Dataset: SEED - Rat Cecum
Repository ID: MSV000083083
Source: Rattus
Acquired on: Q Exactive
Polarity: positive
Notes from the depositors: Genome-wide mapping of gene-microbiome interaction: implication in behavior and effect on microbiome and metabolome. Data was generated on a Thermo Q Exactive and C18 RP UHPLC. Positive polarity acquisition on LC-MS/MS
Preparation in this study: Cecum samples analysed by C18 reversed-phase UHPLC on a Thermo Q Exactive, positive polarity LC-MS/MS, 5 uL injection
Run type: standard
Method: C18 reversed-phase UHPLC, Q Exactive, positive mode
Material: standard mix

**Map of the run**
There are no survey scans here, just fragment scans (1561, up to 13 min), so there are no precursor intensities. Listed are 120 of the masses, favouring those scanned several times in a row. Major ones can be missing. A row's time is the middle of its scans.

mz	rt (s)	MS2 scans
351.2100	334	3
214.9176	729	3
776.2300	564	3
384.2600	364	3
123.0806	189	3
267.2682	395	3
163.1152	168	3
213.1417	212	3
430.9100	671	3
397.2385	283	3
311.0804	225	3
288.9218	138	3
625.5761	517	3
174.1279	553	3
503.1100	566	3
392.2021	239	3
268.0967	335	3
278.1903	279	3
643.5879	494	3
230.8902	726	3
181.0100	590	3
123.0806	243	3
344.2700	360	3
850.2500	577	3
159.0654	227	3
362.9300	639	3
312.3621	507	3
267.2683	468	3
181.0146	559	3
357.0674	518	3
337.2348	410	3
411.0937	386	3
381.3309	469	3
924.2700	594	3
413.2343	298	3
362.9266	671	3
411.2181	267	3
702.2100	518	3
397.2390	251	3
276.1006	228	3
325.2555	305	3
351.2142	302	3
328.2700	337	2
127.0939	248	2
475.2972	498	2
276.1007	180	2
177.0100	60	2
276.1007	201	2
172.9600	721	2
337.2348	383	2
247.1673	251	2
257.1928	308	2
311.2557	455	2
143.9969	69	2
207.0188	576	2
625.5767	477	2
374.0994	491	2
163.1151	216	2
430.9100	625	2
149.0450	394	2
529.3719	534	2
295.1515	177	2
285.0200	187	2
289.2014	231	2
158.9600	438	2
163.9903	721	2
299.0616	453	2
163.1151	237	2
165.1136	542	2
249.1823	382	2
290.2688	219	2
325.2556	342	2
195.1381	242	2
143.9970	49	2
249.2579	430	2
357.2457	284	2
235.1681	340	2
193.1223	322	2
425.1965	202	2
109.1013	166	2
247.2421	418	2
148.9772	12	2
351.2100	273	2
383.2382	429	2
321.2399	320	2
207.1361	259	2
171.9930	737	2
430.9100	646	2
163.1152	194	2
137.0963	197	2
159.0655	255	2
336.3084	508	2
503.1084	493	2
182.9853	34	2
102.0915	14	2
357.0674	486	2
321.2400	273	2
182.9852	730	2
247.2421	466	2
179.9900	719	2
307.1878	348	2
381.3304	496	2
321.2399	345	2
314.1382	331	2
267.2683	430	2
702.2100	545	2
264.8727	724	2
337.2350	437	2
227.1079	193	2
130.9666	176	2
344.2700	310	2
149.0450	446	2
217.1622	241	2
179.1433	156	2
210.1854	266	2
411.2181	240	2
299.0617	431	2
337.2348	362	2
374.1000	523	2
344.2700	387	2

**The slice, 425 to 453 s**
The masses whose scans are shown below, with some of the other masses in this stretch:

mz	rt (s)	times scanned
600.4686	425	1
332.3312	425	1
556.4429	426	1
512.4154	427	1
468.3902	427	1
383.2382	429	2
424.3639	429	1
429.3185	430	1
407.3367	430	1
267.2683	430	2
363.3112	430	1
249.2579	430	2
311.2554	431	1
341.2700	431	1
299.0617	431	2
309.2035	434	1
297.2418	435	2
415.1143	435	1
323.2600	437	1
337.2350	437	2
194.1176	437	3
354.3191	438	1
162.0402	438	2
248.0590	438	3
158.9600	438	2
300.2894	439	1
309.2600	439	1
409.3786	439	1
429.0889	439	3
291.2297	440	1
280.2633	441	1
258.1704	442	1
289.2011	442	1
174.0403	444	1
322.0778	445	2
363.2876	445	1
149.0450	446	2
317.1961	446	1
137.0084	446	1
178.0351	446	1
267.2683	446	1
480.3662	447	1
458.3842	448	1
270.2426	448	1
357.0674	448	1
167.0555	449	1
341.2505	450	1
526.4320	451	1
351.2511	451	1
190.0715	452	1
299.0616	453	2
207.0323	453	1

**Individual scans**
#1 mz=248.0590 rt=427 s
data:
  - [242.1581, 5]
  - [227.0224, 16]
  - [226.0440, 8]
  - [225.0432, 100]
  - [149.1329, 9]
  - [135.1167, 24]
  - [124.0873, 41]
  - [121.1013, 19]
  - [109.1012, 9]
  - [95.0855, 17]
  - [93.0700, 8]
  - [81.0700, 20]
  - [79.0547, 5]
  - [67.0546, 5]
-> Low-mass fragments fit 109.1012 C8H13+, 95.0855 C7H11+, 93.0700 C7H9+, 81.0700 C6H9+. No formula scored well. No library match.

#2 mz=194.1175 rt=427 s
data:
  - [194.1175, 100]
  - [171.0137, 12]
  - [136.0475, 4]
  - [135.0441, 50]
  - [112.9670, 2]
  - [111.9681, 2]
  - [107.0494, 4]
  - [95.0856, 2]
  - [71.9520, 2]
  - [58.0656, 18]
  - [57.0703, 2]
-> Tentatively (4-carboxyphenyl)methyl-trimethylazanium, C[N+](C)(C)Cc1ccc(C(=O)O)cc1 (C11H16NO2, [M]+).
Peak formulas, by exact mass:
194.1175: C11H16NO2+ precursor
135.0441: C8H7O2+
107.0494: C7H7O+
58.0656: C3H8N+
Chance of each structure for C11H16NO2 [M]+:
(4-carboxyphenyl)methyl-trimethylazanium, C[N+](C)(C)Cc1ccc(C(=O)O)cc1 0.55
(3-carboxyphenyl)methyl-trimethylazanium, C[N+](C)(C)Cc1cccc(C(=O)O)c1 0.06
something else 0.39

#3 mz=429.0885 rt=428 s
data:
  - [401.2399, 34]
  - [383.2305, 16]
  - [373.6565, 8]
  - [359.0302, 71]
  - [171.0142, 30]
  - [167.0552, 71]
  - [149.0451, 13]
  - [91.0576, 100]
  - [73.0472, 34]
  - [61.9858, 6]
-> Reads as siloxane background ion.

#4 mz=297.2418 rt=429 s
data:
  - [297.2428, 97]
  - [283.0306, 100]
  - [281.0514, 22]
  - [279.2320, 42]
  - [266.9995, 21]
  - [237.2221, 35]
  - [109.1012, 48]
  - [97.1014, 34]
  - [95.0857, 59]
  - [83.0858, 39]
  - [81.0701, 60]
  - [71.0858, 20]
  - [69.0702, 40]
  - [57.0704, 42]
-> Ion formula C18H33O3+; adduct and structure open.
Peak formulas, by exact mass:
297.2428: C18H33O3+ precursor
279.2320: C18H31O2+
237.2221: C16H29O+
109.1012: C8H13+
97.1014: C7H13+
95.0857: C7H11+
83.0858: C6H11+
81.0701: C6H9+
71.0858: C5H11+
69.0702: C5H9+
57.0704: C4H9+

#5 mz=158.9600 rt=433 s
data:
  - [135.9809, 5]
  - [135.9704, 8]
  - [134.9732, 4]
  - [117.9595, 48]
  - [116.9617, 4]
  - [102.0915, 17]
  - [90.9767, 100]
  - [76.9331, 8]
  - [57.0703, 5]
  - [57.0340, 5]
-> Reads as inorganic or metal-containing ion.

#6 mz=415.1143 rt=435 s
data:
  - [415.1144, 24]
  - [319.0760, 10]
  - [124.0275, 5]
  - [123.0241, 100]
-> Ion C26H17F2O3+, likely [M+H]+ of C26H16F2O3; structure open.
Peak formulas, by exact mass:
415.1144: C26H17F2O3+ precursor
123.0241: C7H4FO+
Chance of each structure for C26H16F2O3 [M+H]+:
O=C(c1ccc(F)cc1)c1ccc(Oc2ccc(C(=O)c3ccc(F)cc3)cc2)cc1 0.46
O=C(c1ccc(Oc2ccc(C(=O)c3ccccc3F)cc2)cc1)c1ccccc1F 0.07
O=C(c1ccc(Oc2ccc(C(=O)c3cccc(F)c3)cc2)cc1)c1cccc(F)c1 0.06
something else 0.41

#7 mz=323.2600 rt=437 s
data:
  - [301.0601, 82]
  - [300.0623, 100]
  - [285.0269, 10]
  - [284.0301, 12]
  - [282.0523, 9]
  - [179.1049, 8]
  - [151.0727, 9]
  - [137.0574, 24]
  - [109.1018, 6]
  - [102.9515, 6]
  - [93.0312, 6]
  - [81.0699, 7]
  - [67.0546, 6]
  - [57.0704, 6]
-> Low-mass fragments fit 109.1018 C8H13+, 81.0699 C6H9+, 67.0546 C5H7+, 57.0704 C4H9+. No formula scored well. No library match.

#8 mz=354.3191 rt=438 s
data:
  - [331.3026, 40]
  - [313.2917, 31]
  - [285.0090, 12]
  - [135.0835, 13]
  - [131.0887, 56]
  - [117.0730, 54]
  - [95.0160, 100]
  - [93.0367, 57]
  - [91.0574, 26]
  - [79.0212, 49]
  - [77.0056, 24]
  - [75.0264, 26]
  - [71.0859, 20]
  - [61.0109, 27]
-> Low-mass fragments fit 71.0859 C5H11+. No formula scored well. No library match.

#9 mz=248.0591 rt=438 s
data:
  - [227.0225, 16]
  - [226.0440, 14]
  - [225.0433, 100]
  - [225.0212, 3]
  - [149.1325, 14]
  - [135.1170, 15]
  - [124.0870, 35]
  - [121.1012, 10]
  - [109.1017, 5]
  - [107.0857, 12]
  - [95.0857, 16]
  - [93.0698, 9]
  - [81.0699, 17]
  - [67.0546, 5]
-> Reads as siloxane background ion. This scan alone may not settle the call.

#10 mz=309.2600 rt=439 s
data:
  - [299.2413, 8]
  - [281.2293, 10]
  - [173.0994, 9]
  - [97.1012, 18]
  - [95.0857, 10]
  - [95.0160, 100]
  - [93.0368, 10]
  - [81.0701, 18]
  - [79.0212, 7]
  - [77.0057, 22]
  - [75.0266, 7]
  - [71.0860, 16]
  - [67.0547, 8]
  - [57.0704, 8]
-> Mass differences fit C2H4 to 281.2293. Low-mass fragments fit 97.1012 C7H13+, 95.0857 C7H11+, 81.0701 C6H9+, 71.0860 C5H11+, 67.0547 C5H7+, 57.0704 C4H9+. No formula scored well. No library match.

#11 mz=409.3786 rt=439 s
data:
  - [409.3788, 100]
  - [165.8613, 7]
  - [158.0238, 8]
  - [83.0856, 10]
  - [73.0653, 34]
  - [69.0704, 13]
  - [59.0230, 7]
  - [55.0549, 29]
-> Tentative formulas, best first: C25H49N2O2+, score 0.86. If C25H49N2O2+: fragments: 83.0856 C6H11+, 73.0653 C4H9O+, 69.0704 C5H9+, 55.0549 C4H7+. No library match.

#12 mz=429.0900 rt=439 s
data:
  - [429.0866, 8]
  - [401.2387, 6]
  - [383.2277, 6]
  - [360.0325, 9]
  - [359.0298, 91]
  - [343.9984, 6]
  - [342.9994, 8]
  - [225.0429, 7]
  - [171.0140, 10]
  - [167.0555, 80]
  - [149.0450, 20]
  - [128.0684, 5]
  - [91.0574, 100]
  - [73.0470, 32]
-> Reads as siloxane background ion.

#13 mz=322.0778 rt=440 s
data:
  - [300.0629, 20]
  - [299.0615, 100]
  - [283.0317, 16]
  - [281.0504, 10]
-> Reads as siloxane background ion.

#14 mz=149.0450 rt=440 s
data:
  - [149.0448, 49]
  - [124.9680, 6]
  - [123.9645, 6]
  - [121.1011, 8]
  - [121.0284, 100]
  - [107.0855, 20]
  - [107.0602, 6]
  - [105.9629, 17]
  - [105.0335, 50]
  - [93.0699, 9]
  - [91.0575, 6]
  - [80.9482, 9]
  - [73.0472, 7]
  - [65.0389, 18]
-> No formula scored well. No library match.

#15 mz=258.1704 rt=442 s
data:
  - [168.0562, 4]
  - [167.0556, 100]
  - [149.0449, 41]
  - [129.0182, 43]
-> Reads as siloxane background ion.

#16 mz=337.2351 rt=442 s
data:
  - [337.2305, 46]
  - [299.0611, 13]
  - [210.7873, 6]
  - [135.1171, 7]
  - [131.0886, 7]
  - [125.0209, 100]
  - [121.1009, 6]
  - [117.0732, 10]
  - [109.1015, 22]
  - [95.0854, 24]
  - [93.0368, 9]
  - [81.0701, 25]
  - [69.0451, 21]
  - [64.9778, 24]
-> Best ion formula, uncertain: C18H34NaO4+. This spectrum alone may not be enough to confirm it.
Peak formulas, by exact mass:
135.1171: C10H15+
125.0209: C4H6NaO3+
121.1009: C9H13+
109.1015: C8H13+
95.0854: C7H11+
81.0701: C6H9+

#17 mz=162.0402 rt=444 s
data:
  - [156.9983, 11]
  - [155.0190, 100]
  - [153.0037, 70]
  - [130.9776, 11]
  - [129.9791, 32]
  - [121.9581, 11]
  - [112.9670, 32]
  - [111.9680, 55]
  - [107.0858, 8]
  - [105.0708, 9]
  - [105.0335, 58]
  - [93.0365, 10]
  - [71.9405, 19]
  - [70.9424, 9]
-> No formula scored well. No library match.

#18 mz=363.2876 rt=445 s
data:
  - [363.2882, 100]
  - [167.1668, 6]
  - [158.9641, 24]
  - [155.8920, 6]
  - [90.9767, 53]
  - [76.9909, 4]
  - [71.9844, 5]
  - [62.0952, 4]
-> Best ion formula, uncertain: C21H40NaO3+. Another ion of the same compound would help confirm this.

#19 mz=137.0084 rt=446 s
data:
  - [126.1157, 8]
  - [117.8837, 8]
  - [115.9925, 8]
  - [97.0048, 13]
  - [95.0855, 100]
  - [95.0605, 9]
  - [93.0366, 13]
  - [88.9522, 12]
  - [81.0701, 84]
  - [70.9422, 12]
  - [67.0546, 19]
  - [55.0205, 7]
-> No formula scored well. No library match.

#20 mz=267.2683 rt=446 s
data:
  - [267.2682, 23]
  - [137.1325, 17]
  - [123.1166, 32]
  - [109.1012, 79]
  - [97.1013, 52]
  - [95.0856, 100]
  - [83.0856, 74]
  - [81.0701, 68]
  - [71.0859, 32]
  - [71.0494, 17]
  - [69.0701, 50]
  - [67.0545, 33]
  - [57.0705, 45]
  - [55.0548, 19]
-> Ion formula C18H35O+; adduct and structure open.
Peak formulas, by exact mass:
267.2682: C18H35O+ precursor
137.1325: C10H17+
123.1166: C9H15+
109.1012: C8H13+
97.1013: C7H13+
95.0856: C7H11+
83.0856: C6H11+
81.0701: C6H9+
71.0859: C5H11+
71.0494: C4H7O+
69.0701: C5H9+
67.0545: C5H7+
57.0705: C4H9+
55.0548: C4H7+

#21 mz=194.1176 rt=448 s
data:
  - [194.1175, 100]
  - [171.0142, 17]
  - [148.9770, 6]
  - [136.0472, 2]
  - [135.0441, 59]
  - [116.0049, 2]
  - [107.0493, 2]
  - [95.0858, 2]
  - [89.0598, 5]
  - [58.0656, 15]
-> Tentatively (4-carboxyphenyl)methyl-trimethylazanium, C[N+](C)(C)Cc1ccc(C(=O)O)cc1 (C11H16NO2, [M]+).
Peak formulas, by exact mass:
194.1175: C11H16NO2+ precursor
135.0441: C8H7O2+
58.0656: C3H8N+
Chance of each structure for C11H16NO2 [M]+:
(4-carboxyphenyl)methyl-trimethylazanium, C[N+](C)(C)Cc1ccc(C(=O)O)cc1 0.54
(3-carboxyphenyl)methyl-trimethylazanium, C[N+](C)(C)Cc1cccc(C(=O)O)c1 0.06
something else 0.40

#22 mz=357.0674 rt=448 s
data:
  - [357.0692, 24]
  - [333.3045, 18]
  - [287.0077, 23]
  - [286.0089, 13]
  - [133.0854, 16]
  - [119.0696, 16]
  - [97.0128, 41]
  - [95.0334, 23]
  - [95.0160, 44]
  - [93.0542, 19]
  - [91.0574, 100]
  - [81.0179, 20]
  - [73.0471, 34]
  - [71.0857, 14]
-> Low-mass fragments fit 119.0696 C5H11O3+, 93.0542 C3H9O3+, 71.0857 C5H11+. Tentative formulas, best first: C14H18N2O5PS+, score 0.29. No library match.

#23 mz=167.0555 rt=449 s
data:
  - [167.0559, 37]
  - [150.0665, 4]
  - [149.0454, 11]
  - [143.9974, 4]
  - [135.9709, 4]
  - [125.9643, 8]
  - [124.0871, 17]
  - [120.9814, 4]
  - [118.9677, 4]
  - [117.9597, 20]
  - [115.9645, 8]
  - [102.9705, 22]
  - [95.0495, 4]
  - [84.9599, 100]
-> Mass differences fit H2O to 149.0454. No formula scored well. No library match.

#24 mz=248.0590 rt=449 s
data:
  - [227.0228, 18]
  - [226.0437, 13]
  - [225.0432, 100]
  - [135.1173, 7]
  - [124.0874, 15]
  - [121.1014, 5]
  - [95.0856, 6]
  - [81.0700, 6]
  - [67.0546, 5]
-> Reads as siloxane background ion.

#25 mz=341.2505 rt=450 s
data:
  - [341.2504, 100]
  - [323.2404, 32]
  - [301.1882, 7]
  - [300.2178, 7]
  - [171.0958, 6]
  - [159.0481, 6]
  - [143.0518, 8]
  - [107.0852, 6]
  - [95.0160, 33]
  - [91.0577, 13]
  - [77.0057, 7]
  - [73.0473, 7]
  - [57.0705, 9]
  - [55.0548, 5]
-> Best ion formula, uncertain: C20H37O2S+.
Peak formulas, by exact mass:
341.2504: C20H37O2S+ precursor
323.2404: C20H35OS+
159.0481: C7H11O2S+
143.0518: C7H11OS+
107.0852: C8H11+
95.0160: C2H7O2S+
91.0577: C4H11S+
77.0057: C2H5OS+
57.0705: C4H9+
55.0548: C4H7+

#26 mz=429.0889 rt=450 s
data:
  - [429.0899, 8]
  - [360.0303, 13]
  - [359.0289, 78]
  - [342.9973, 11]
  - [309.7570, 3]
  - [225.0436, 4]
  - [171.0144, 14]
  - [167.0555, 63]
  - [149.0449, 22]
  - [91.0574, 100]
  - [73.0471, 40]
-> Reads as siloxane background ion.

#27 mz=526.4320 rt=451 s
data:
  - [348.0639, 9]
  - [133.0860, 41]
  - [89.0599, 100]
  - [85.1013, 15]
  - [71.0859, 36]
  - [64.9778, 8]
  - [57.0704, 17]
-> [M+NH4]+ of C27H56O8; a weak lead is CCCCCCCCCCCCCOCCOCCOCCOCCOCCOCCOCCO or something close to it.
Peak formulas, by exact mass:
85.1013: C6H13+
71.0859: C5H11+
57.0704: C4H9+

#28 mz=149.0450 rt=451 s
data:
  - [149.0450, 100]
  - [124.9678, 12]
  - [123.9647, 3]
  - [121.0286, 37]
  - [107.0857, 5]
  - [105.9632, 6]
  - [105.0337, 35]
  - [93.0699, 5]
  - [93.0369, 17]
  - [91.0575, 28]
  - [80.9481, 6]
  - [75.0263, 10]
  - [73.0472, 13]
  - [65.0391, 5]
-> No formula scored well. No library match.

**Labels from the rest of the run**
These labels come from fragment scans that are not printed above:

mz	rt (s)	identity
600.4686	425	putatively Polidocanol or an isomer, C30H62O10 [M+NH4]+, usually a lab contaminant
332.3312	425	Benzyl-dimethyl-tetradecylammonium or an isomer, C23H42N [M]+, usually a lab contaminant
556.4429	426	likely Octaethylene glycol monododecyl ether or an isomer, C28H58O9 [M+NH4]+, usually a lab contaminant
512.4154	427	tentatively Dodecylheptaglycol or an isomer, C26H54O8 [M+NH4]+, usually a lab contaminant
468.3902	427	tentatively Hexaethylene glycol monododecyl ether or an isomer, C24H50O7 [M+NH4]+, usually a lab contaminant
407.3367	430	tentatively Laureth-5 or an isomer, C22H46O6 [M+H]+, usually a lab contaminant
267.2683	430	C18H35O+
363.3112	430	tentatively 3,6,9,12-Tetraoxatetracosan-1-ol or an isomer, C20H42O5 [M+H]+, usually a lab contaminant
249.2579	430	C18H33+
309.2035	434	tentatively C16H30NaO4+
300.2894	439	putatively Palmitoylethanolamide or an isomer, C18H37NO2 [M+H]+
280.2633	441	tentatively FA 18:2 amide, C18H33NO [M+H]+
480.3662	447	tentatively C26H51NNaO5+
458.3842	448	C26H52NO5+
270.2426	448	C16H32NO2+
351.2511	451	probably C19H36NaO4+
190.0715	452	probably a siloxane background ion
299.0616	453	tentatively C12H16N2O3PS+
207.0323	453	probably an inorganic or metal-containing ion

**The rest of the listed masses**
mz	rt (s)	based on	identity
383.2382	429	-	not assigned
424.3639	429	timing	probably [M+NH4]+ of the molecule that gives 407.3367 (tentatively Laureth-5 or an isomer), usually a lab contaminant
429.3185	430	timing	probably [M+Na]+ of the molecule that gives 407.3367 (tentatively Laureth-5 or an isomer), usually a lab contaminant
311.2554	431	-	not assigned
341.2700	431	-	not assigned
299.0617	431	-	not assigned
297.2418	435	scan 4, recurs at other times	C18H33O3+ (perhaps background, or a peak's tail)
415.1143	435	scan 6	probably C26H16F2O3 [M+H]+
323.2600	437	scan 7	not assigned
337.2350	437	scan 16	tentatively C18H34NaO4+
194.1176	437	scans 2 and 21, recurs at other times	tentatively (4-carboxyphenyl)methyl-trimethylazanium, C11H16NO2 [M]+, usually a lab contaminant (perhaps background, or a peak's tail)
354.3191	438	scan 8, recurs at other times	not assigned (perhaps background, or a peak's tail)
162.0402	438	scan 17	not assigned
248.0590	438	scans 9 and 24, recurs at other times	probably a siloxane background ion (perhaps background, or a peak's tail)
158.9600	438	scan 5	probably an inorganic or metal-containing ion
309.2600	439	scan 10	not assigned
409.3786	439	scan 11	not assigned
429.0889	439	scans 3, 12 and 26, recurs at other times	probably a siloxane background ion (perhaps background, or a peak's tail)
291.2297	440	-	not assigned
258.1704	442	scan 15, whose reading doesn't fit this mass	not assigned
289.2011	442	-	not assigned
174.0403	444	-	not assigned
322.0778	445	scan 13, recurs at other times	probably a siloxane background ion (perhaps background, or a peak's tail)
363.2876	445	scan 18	tentatively C21H40NaO3+
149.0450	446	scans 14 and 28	not assigned
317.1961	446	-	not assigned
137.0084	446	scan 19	not assigned
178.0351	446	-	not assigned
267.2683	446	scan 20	C18H35O+
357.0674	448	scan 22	not assigned
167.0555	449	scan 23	not assigned
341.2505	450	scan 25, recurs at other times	tentatively C20H37O2S+ (perhaps background, or a peak's tail)
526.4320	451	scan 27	tentatively CCCCCCCCCCCCCOCCOCCOCCOCCOCCOCCOCCO or an isomer, C27H56O8 [M+NH4]+, usually a lab contaminant

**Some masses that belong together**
- At 430 s, 3 masses probably come from one molecule, tentatively Laureth-5 or an isomer (C22H46O6), usually a lab contaminant: 407.3367 [M+H]+, 429.3185 [M+Na]+ and 424.3639 [M+NH4]+.